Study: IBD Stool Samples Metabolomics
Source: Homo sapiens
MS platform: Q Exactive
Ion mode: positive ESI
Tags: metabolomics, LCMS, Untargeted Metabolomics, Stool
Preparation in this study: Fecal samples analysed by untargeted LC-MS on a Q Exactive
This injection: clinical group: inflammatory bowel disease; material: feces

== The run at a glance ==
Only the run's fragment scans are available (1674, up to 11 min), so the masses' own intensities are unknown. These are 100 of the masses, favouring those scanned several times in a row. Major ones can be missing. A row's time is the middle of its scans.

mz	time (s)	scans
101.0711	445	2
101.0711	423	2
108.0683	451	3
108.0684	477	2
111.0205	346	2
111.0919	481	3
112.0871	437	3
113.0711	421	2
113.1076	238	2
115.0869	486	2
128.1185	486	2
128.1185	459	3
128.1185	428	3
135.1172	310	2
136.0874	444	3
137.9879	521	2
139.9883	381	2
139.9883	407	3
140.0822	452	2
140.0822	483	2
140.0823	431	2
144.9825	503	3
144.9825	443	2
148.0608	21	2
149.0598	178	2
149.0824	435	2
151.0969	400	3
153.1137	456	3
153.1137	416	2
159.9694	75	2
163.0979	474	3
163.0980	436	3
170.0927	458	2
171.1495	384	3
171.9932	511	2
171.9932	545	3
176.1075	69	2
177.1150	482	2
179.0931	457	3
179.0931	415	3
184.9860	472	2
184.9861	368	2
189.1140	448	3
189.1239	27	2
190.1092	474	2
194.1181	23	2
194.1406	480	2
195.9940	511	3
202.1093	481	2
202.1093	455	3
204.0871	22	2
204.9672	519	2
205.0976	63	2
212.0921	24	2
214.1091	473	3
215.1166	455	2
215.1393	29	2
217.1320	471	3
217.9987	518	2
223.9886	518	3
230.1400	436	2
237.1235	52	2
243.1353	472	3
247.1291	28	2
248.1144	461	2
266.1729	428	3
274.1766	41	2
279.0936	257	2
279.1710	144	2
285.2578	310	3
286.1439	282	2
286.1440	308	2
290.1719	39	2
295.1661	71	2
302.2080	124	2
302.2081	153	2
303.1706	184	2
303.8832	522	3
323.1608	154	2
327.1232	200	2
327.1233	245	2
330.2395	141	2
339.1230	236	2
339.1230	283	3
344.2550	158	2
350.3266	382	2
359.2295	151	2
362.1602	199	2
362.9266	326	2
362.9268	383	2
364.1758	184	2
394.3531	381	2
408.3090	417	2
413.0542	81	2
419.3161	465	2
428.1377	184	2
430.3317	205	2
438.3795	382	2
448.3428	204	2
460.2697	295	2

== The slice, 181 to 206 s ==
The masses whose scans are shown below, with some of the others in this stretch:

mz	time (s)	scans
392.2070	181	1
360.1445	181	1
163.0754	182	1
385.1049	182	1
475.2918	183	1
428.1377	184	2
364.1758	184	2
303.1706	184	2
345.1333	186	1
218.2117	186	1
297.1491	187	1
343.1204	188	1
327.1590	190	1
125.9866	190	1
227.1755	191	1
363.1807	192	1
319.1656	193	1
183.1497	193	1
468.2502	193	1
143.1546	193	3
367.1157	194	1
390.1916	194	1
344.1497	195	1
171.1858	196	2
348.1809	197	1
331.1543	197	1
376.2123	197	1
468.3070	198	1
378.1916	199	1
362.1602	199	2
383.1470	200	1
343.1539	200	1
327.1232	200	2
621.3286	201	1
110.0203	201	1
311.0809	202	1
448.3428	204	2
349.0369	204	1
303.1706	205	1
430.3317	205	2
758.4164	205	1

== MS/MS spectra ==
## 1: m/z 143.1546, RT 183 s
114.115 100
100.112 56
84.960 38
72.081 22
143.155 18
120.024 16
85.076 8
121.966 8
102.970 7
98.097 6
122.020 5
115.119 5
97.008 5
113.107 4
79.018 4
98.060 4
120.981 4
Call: C8H19N2+; most likely C8H18N2 as [M+H]+. No structure assigned. Confidence 0.74.
Peak formulas, by exact mass:
m/z 72.081 C4H10N+ (loss of C4H9N)
m/z 85.076 C4H9N2+ (loss of C4H10)
m/z 98.097 C6H12N+ (loss of C2H7N)
m/z 100.112 C6H14N+ (loss of C2H5N)
m/z 113.107 C6H13N2+ (loss of C2H6)
m/z 143.155 C8H19N2+ (precursor)

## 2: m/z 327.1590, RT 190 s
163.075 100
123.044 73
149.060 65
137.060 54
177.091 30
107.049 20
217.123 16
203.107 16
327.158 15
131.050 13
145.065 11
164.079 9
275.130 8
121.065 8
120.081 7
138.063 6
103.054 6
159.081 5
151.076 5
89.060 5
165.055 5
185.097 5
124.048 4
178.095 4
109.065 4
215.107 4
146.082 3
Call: Ion formula C20H23O4+; adduct and structure open. Confidence 1.00.
Peak formulas, by exact mass:
m/z 103.054 C8H7+
m/z 107.049 C7H7O+
m/z 109.065 C7H9O+
m/z 121.065 C8H9O+
m/z 123.044 C7H7O2+
m/z 131.050 C9H7O+ (loss of C11H16O3)
m/z 137.060 C8H9O2+ (loss of C12H14O2)
m/z 145.065 C10H9O+ (loss of C10H14O3)
m/z 149.060 C9H9O2+ (loss of C11H14O2)
m/z 151.076 C9H11O2+ (loss of C11H12O2)
m/z 159.081 C11H11O+ (loss of C9H12O3)
m/z 163.075 C10H11O2+ (loss of C10H12O2)
m/z 165.055 C9H9O3+ (loss of C11H14O)
m/z 177.091 C11H13O2+ (loss of C9H10O2)
m/z 185.097 C13H13O+ (loss of C7H10O3)
m/z 203.107 C13H15O2+ (loss of C7H8O2)
m/z 217.123 C14H17O2+ (loss of C6H6O2)
m/z 327.158 C20H23O4+ (precursor)

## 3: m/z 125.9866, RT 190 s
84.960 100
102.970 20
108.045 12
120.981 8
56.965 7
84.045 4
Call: Reads as calcium adduct ion (CaC3H4NO2+). Confidence 0.65.

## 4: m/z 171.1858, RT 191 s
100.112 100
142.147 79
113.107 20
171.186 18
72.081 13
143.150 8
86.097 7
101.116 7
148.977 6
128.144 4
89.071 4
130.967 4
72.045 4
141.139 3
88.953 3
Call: C10H23N2+; most likely C10H22N2 as [M+H]+. No structure assigned. Confidence 0.89.
Peak formulas, by exact mass:
m/z 72.081 C4H10N+ (loss of C6H13N)
m/z 86.097 C5H12N+ (loss of C5H11N)
m/z 100.112 C6H14N+ (loss of C4H9N)
m/z 113.107 C6H13N2+ (loss of C4H10)
m/z 128.144 C8H18N+ (loss of C2H5N)
m/z 171.186 C10H23N2+ (precursor)
Chance of each structure for C10H22N2 [M+H]+:
N,N,N',N'-tetraethylethene-1,2-diamine, CCN(C=CN(CC)CC)CC: 0.17
none of these: 0.83

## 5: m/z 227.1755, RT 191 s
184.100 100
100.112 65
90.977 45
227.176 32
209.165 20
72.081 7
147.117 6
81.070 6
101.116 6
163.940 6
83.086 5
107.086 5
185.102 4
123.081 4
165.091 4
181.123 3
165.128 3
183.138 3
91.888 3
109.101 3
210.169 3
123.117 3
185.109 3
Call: Ion formula probably C12H23N2O2+. Some main peaks are unassigned, so the spectrum may be mixed.

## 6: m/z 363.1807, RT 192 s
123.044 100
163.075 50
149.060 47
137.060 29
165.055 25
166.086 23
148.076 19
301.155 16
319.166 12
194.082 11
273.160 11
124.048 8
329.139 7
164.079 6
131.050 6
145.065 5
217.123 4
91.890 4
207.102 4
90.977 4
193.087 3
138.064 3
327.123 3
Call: C20H27O6+; most likely C20H26O6 as [M+H]+. No structure assigned. Confidence 0.90.
Peak formulas, by exact mass:
m/z 123.044 C7H7O2+
m/z 131.050 C9H7O+
m/z 137.060 C8H9O2+
m/z 145.065 C10H9O+
m/z 149.060 C9H9O2+
m/z 163.075 C10H11O2+
m/z 165.055 C9H9O3+ (loss of C11H18O3)
m/z 217.123 C14H17O2+ (loss of C6H10O4)
m/z 329.139 C19H21O5+
Chance of each structure for C20H26O6 [M+H]+:
Secoisolariciresinol, COc1cc(CC(CO)C(CO)Cc2ccc(O)c(OC)c2)ccc1O: 0.11
none of these: 0.89

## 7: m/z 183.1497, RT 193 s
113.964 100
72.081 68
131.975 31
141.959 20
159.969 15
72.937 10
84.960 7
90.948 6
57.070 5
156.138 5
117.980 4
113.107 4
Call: C10H19N2O+; most likely C10H18N2O as [M+H]+. No structure assigned. Some main peaks are unassigned, so the spectrum may be mixed.

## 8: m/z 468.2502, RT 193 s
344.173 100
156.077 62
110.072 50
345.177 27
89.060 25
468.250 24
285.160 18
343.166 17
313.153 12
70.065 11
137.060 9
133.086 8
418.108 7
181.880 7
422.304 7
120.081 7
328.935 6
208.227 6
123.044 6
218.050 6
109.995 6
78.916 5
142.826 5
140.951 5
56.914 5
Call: Ion formula probably C26H34N3O5+. A better scan would help confirm this. Confidence 0.76.
Peak formulas, by exact mass:
m/z 70.065 C4H8N+
m/z 110.072 C5H8N3+
m/z 120.081 C8H10N+
m/z 123.044 C7H7O2+
m/z 137.060 C8H9O2+
m/z 156.077 C6H10N3O2+
m/z 285.160 C17H21N2O2+ (loss of C9H13NO3)
m/z 343.166 C19H23N2O4+ (loss of C7H11NO)
m/z 344.173 C19H24N2O4+•
m/z 468.250 C26H34N3O5+ (precursor)

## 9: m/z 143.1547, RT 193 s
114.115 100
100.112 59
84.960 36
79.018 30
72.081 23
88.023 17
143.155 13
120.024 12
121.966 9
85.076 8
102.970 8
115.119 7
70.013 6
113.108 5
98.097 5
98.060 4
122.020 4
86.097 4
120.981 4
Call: C8H19N2+; most likely C8H18N2 as [M+H]+. No structure assigned. Confidence 0.74.
Peak formulas, by exact mass:
m/z 72.081 C4H10N+ (loss of C4H9N)
m/z 85.076 C4H9N2+ (loss of C4H10)
m/z 98.097 C6H12N+ (loss of C2H7N)
m/z 100.112 C6H14N+ (loss of C2H5N)
m/z 113.108 C6H13N2+ (loss of C2H6)
m/z 143.155 C8H19N2+ (precursor)

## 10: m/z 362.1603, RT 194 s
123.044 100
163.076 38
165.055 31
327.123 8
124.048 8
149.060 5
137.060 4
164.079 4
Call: Ion formula C19H24NO6+; adduct and structure open. Confidence 1.00.
Peak formulas, by exact mass:
m/z 123.044 C7H7O2+
m/z 137.060 C8H9O2+
m/z 149.060 C9H9O2+
m/z 163.076 C10H11O2+ (loss of C9H13NO4)
m/z 165.055 C9H9O3+ (loss of C10H15NO3)
m/z 327.123 C19H19O5+ (loss of H2O + NH3)

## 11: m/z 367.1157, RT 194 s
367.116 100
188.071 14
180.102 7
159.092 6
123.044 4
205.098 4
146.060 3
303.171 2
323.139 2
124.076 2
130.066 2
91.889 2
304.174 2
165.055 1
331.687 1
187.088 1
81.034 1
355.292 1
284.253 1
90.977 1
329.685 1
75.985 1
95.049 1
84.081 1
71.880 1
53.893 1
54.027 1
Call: Ion formula C19H20NaO6+; adduct and structure open. This ion alone may not settle the call.

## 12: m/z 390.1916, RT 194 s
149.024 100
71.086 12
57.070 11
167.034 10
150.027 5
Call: Ion formula probably C21H28NO6+. Confidence 0.85.
Peak formulas, by exact mass:
m/z 57.070 C4H9+
m/z 71.086 C5H11+
m/z 149.024 C8H5O3+
m/z 167.034 C8H7O4+

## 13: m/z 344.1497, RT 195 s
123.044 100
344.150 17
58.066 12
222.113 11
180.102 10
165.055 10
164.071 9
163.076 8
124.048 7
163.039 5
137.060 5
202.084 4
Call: Ion formula C19H22NO5+; adduct and structure open. Confidence 0.98.
Peak formulas, by exact mass:
m/z 58.066 C3H8N+
m/z 123.044 C7H7O2+
m/z 137.060 C8H9O2+
m/z 163.039 C9H7O3+ (loss of C10H15NO2)
m/z 163.076 C10H11O2+ (loss of C9H11NO3)
m/z 164.071 C9H10NO2+ (loss of C10H12O3)
m/z 165.055 C9H9O3+ (loss of C10H13NO2)
m/z 180.102 C10H14NO2+ (loss of C9H8O3)
m/z 222.113 C12H16NO3+ (loss of C7H6O2)
m/z 344.150 C19H22NO5+ (precursor)

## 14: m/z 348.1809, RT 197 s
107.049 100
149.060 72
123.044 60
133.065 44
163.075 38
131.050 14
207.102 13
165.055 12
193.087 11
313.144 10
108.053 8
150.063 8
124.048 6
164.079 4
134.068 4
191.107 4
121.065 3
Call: Tentatively O=C(CCc1ccc(O)c(O)c1)CC(O)CCc1ccc(O)cc1 or a related isomer (C19H22O5, [M+NH4]+). Confidence 0.51. Likely class: Diarylheptanoids.
Peak formulas, by exact mass:
m/z 107.049 C7H7O+
m/z 123.044 C7H7O2+
m/z 131.050 C9H7O+
m/z 133.065 C9H9O+
m/z 149.060 C9H9O2+ (loss of C10H17NO3)
m/z 163.075 C10H11O2+ (loss of C9H15NO3)
m/z 165.055 C9H9O3+ (loss of C10H17NO2)
m/z 193.087 C11H13O3+ (loss of C8H13NO2)
m/z 207.102 C12H15O3+ (loss of C7H11NO2)
m/z 313.144 C19H21O4+ (loss of H2O + NH3)
Chance of each structure for C19H22O5 [M+NH4]+:
O=C(CCc1ccc(O)c(O)c1)CC(O)CCc1ccc(O)cc1: 0.25
O=C(CCc1ccc(O)c(O)c1)CCC(O)Cc1ccc(O)cc1 (in silico): 0.03
none of these: 0.72

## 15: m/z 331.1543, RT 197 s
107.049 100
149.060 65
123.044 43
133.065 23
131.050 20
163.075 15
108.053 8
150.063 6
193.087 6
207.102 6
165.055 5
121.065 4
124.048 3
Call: Appears at about the same time as scan 14, and together they fit one molecule, C19H22O5, as [M+NH4]+ there and [M+H]+ here. From this scan alone: Level 2: 3-Heptanone, 7-(3,4-dihydroxyphenyl)-5-hydroxy-1-(4-hydroxyphenyl)- | C19H22O5 | [M+H]+ | O=C(CCc1ccc(O)cc1)CC(O)CCc1ccc(O)c(O)c1. Class: Diarylheptanoids.
Peak formulas, by exact mass:
m/z 107.049 C7H7O+ hydroxybenzyl
m/z 121.065 C8H9O+ from *CCc1ccc(O)cc1
m/z 123.044 C7H7O2+ from *Cc1ccc(O)c(O)c1
m/z 131.050 C9H7O+
m/z 133.065 C9H9O+ (loss of C10H14O4)
m/z 149.060 C9H9O2+ from *C(=O)CCc1ccc(O)cc1
m/z 163.075 C10H11O2+ from *CC(=O)CCc1ccc(O)cc1
m/z 165.055 C9H9O3+ (loss of C10H14O2)
m/z 193.087 C11H13O3+ from *C(O)CC(=O)CCc1ccc(O)cc1
m/z 207.102 C12H15O3+ from *CC(O)CC(=O)CCc1ccc(O)cc1

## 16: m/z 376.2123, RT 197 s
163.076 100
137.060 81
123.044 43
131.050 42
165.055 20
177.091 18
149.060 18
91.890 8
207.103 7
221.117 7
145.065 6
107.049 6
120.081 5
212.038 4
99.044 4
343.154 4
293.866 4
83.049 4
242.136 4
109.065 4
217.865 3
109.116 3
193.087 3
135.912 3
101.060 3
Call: C21H30NO5+; most likely C21H26O5 as [M+NH4]+. No structure assigned. Confidence 0.92.
Peak formulas, by exact mass:
m/z 99.044 C5H7O2+
m/z 107.049 C7H7O+
m/z 123.044 C7H7O2+
m/z 131.050 C9H7O+
m/z 137.060 C8H9O2+
m/z 145.065 C10H9O+
m/z 149.060 C9H9O2+
m/z 163.076 C10H11O2+
m/z 165.055 C9H9O3+
m/z 177.091 C11H13O2+ (loss of C10H17NO3)
m/z 207.103 C12H15O3+ (loss of C9H15NO2)
m/z 221.117 C13H17O3+ (loss of C8H13NO2)

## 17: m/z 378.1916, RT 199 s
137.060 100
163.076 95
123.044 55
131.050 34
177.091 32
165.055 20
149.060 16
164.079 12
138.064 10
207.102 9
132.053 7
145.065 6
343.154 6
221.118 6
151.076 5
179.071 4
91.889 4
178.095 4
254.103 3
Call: Level 3: related to the [M+NH4]+ ion of 1,7-bis(3,4-dihydroxyphenyl)-6-hydroxyheptan-3-one, O=C(CCc1ccc(O)c(O)c1)CCC(O)Cc1ccc(O)c(O)c1, with +CH2 (+14.0157 Da). Ion C20H28NO6+, neutral C20H24O6. The link is tentative.
Peak formulas, by exact mass:
m/z 123.044 C7H7O2+
m/z 131.050 C9H7O+
m/z 137.060 C8H9O2+
m/z 145.065 C10H9O+
m/z 149.060 C9H9O2+
m/z 151.076 C9H11O2+
m/z 163.076 C10H11O2+
m/z 165.055 C9H9O3+
m/z 177.091 C11H13O2+
m/z 179.071 C10H11O3+ (loss of C10H17NO3)
m/z 207.102 C12H15O3+ (loss of C8H13NO3)
m/z 221.118 C13H17O3+ (loss of C7H11NO3)
m/z 343.154 C20H23O5+ (loss of H2O + NH3)

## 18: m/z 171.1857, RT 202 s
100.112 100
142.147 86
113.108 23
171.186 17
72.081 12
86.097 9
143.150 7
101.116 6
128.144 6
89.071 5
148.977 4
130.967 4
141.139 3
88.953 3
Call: C10H23N2+; most likely C10H22N2 as [M+H]+. No structure assigned. Confidence 0.88.
Peak formulas, by exact mass:
m/z 72.081 C4H10N+ (loss of C6H13N)
m/z 86.097 C5H12N+ (loss of C5H11N)
m/z 100.112 C6H14N+ (loss of C4H9N)
m/z 113.108 C6H13N2+ (loss of C4H10)
m/z 128.144 C8H18N+ (loss of C2H5N)
m/z 171.186 C10H23N2+ (precursor)
Chance of each structure for C10H22N2 [M+H]+:
N,N,N',N'-tetraethylethene-1,2-diamine, CCN(C=CN(CC)CC)CC: 0.17
none of these: 0.83

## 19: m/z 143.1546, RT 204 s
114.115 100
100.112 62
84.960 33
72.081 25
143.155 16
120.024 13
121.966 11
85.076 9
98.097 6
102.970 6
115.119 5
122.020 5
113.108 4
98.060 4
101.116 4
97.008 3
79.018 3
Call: C8H19N2+; most likely C8H18N2 as [M+H]+. No structure assigned. Confidence 0.74.
Peak formulas, by exact mass:
m/z 72.081 C4H10N+ (loss of C4H9N)
m/z 85.076 C4H9N2+ (loss of C4H10)
m/z 98.097 C6H12N+ (loss of C2H7N)
m/z 100.112 C6H14N+ (loss of C2H5N)
m/z 113.108 C6H13N2+ (loss of C2H6)
m/z 143.155 C8H19N2+ (precursor)

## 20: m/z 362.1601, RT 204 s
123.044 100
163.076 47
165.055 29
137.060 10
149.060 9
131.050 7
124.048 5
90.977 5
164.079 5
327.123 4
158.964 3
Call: Ion formula C19H24NO6+; adduct and structure open. Confidence 1.00.
Peak formulas, by exact mass:
m/z 123.044 C7H7O2+
m/z 131.050 C9H7O+
m/z 137.060 C8H9O2+
m/z 149.060 C9H9O2+
m/z 163.076 C10H11O2+ (loss of C9H13NO4)
m/z 165.055 C9H9O3+ (loss of C10H15NO3)
m/z 327.123 C19H19O5+ (loss of H2O + NH3)

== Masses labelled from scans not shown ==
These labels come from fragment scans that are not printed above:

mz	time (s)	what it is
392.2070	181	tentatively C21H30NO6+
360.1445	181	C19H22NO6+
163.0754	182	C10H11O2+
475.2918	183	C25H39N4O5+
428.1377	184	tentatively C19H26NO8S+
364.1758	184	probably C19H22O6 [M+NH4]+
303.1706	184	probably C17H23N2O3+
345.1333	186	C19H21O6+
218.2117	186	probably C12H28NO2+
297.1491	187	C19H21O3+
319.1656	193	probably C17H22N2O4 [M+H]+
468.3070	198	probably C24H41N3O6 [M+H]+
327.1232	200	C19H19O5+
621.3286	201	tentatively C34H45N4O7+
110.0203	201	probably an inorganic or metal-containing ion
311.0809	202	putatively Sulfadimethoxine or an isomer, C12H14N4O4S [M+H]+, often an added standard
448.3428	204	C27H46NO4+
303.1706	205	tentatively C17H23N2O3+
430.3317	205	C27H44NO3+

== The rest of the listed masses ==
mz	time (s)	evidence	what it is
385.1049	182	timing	probably [M+K]+ of the molecule that gives 364.1758 (C19H22O6)
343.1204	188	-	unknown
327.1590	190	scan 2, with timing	probably [M+H-2H2O]+ of the molecule that gives 363.1807 (C20H26O6)
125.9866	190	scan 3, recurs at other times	probably a calcium adduct ion (perhaps background, or a peak's tail)
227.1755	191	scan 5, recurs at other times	tentatively C12H23N2O2+ (the spectrum may be mixed) (perhaps background, or a peak's tail)
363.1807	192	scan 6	probably C20H26O6 [M+H]+
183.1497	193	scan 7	probably C10H18N2O [M+H]+ (the spectrum may be mixed)
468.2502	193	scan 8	tentatively C26H34N3O5+
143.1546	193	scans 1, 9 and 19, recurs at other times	probably C8H18N2 [M+H]+ (perhaps background, or a peak's tail)
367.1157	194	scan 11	probably C19H20NaO6+
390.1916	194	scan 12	tentatively C21H28NO6+
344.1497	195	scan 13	C19H22NO5+
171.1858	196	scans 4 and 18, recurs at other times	probably C10H22N2 [M+H]+ (perhaps background, or a peak's tail)
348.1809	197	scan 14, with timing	tentatively O=C(CCc1ccc(O)c(O)c1)CC(O)CCc1ccc(O)cc1 or an isomer, C19H22O5 [M+NH4]+, though it may just be [M+NH4]+ of the molecule that gives 331.1543 (C19H22O5)
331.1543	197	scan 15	putatively 3-Heptanone, 7-(3,4-dihydroxyphenyl)-5-hydroxy-1-(4-hydroxyphenyl)-, C19H22O5 [M+H]+
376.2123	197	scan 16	probably C21H26O5 [M+NH4]+
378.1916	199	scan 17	probably C20H24O6 [M+NH4]+
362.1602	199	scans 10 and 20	C19H24NO6+
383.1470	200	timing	probably [M+Na]+ of the molecule that gives 378.1916 (C20H24O6)
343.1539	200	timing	probably [M+H-H2O]+ of the molecule that gives 378.1916 (C20H24O6)
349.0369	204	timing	probably [M+K]+ of the molecule that gives 311.0809 (putatively Sulfadimethoxine or an isomer), often an added standard
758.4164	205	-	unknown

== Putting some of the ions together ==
- At 184 s, 2 masses probably come from one molecule, C19H22O6: 364.1758 [M+NH4]+ and 385.1049 [M+K]+.
- At 192 s, 2 masses probably come from one molecule, C20H26O6: 363.1807 [M+H]+ and 327.1590 [M+H-2H2O]+.
- At 199 s, 3 masses probably come from one molecule, C20H24O6: 378.1916 [M+NH4]+, 383.1470 [M+Na]+ and 343.1539 [M+H-H2O]+.
- At 202 s, 2 masses probably come from one molecule, putatively Sulfadimethoxine or an isomer (C12H14N4O4S), often an added standard: 311.0809 [M+H]+ and 349.0369 [M+K]+.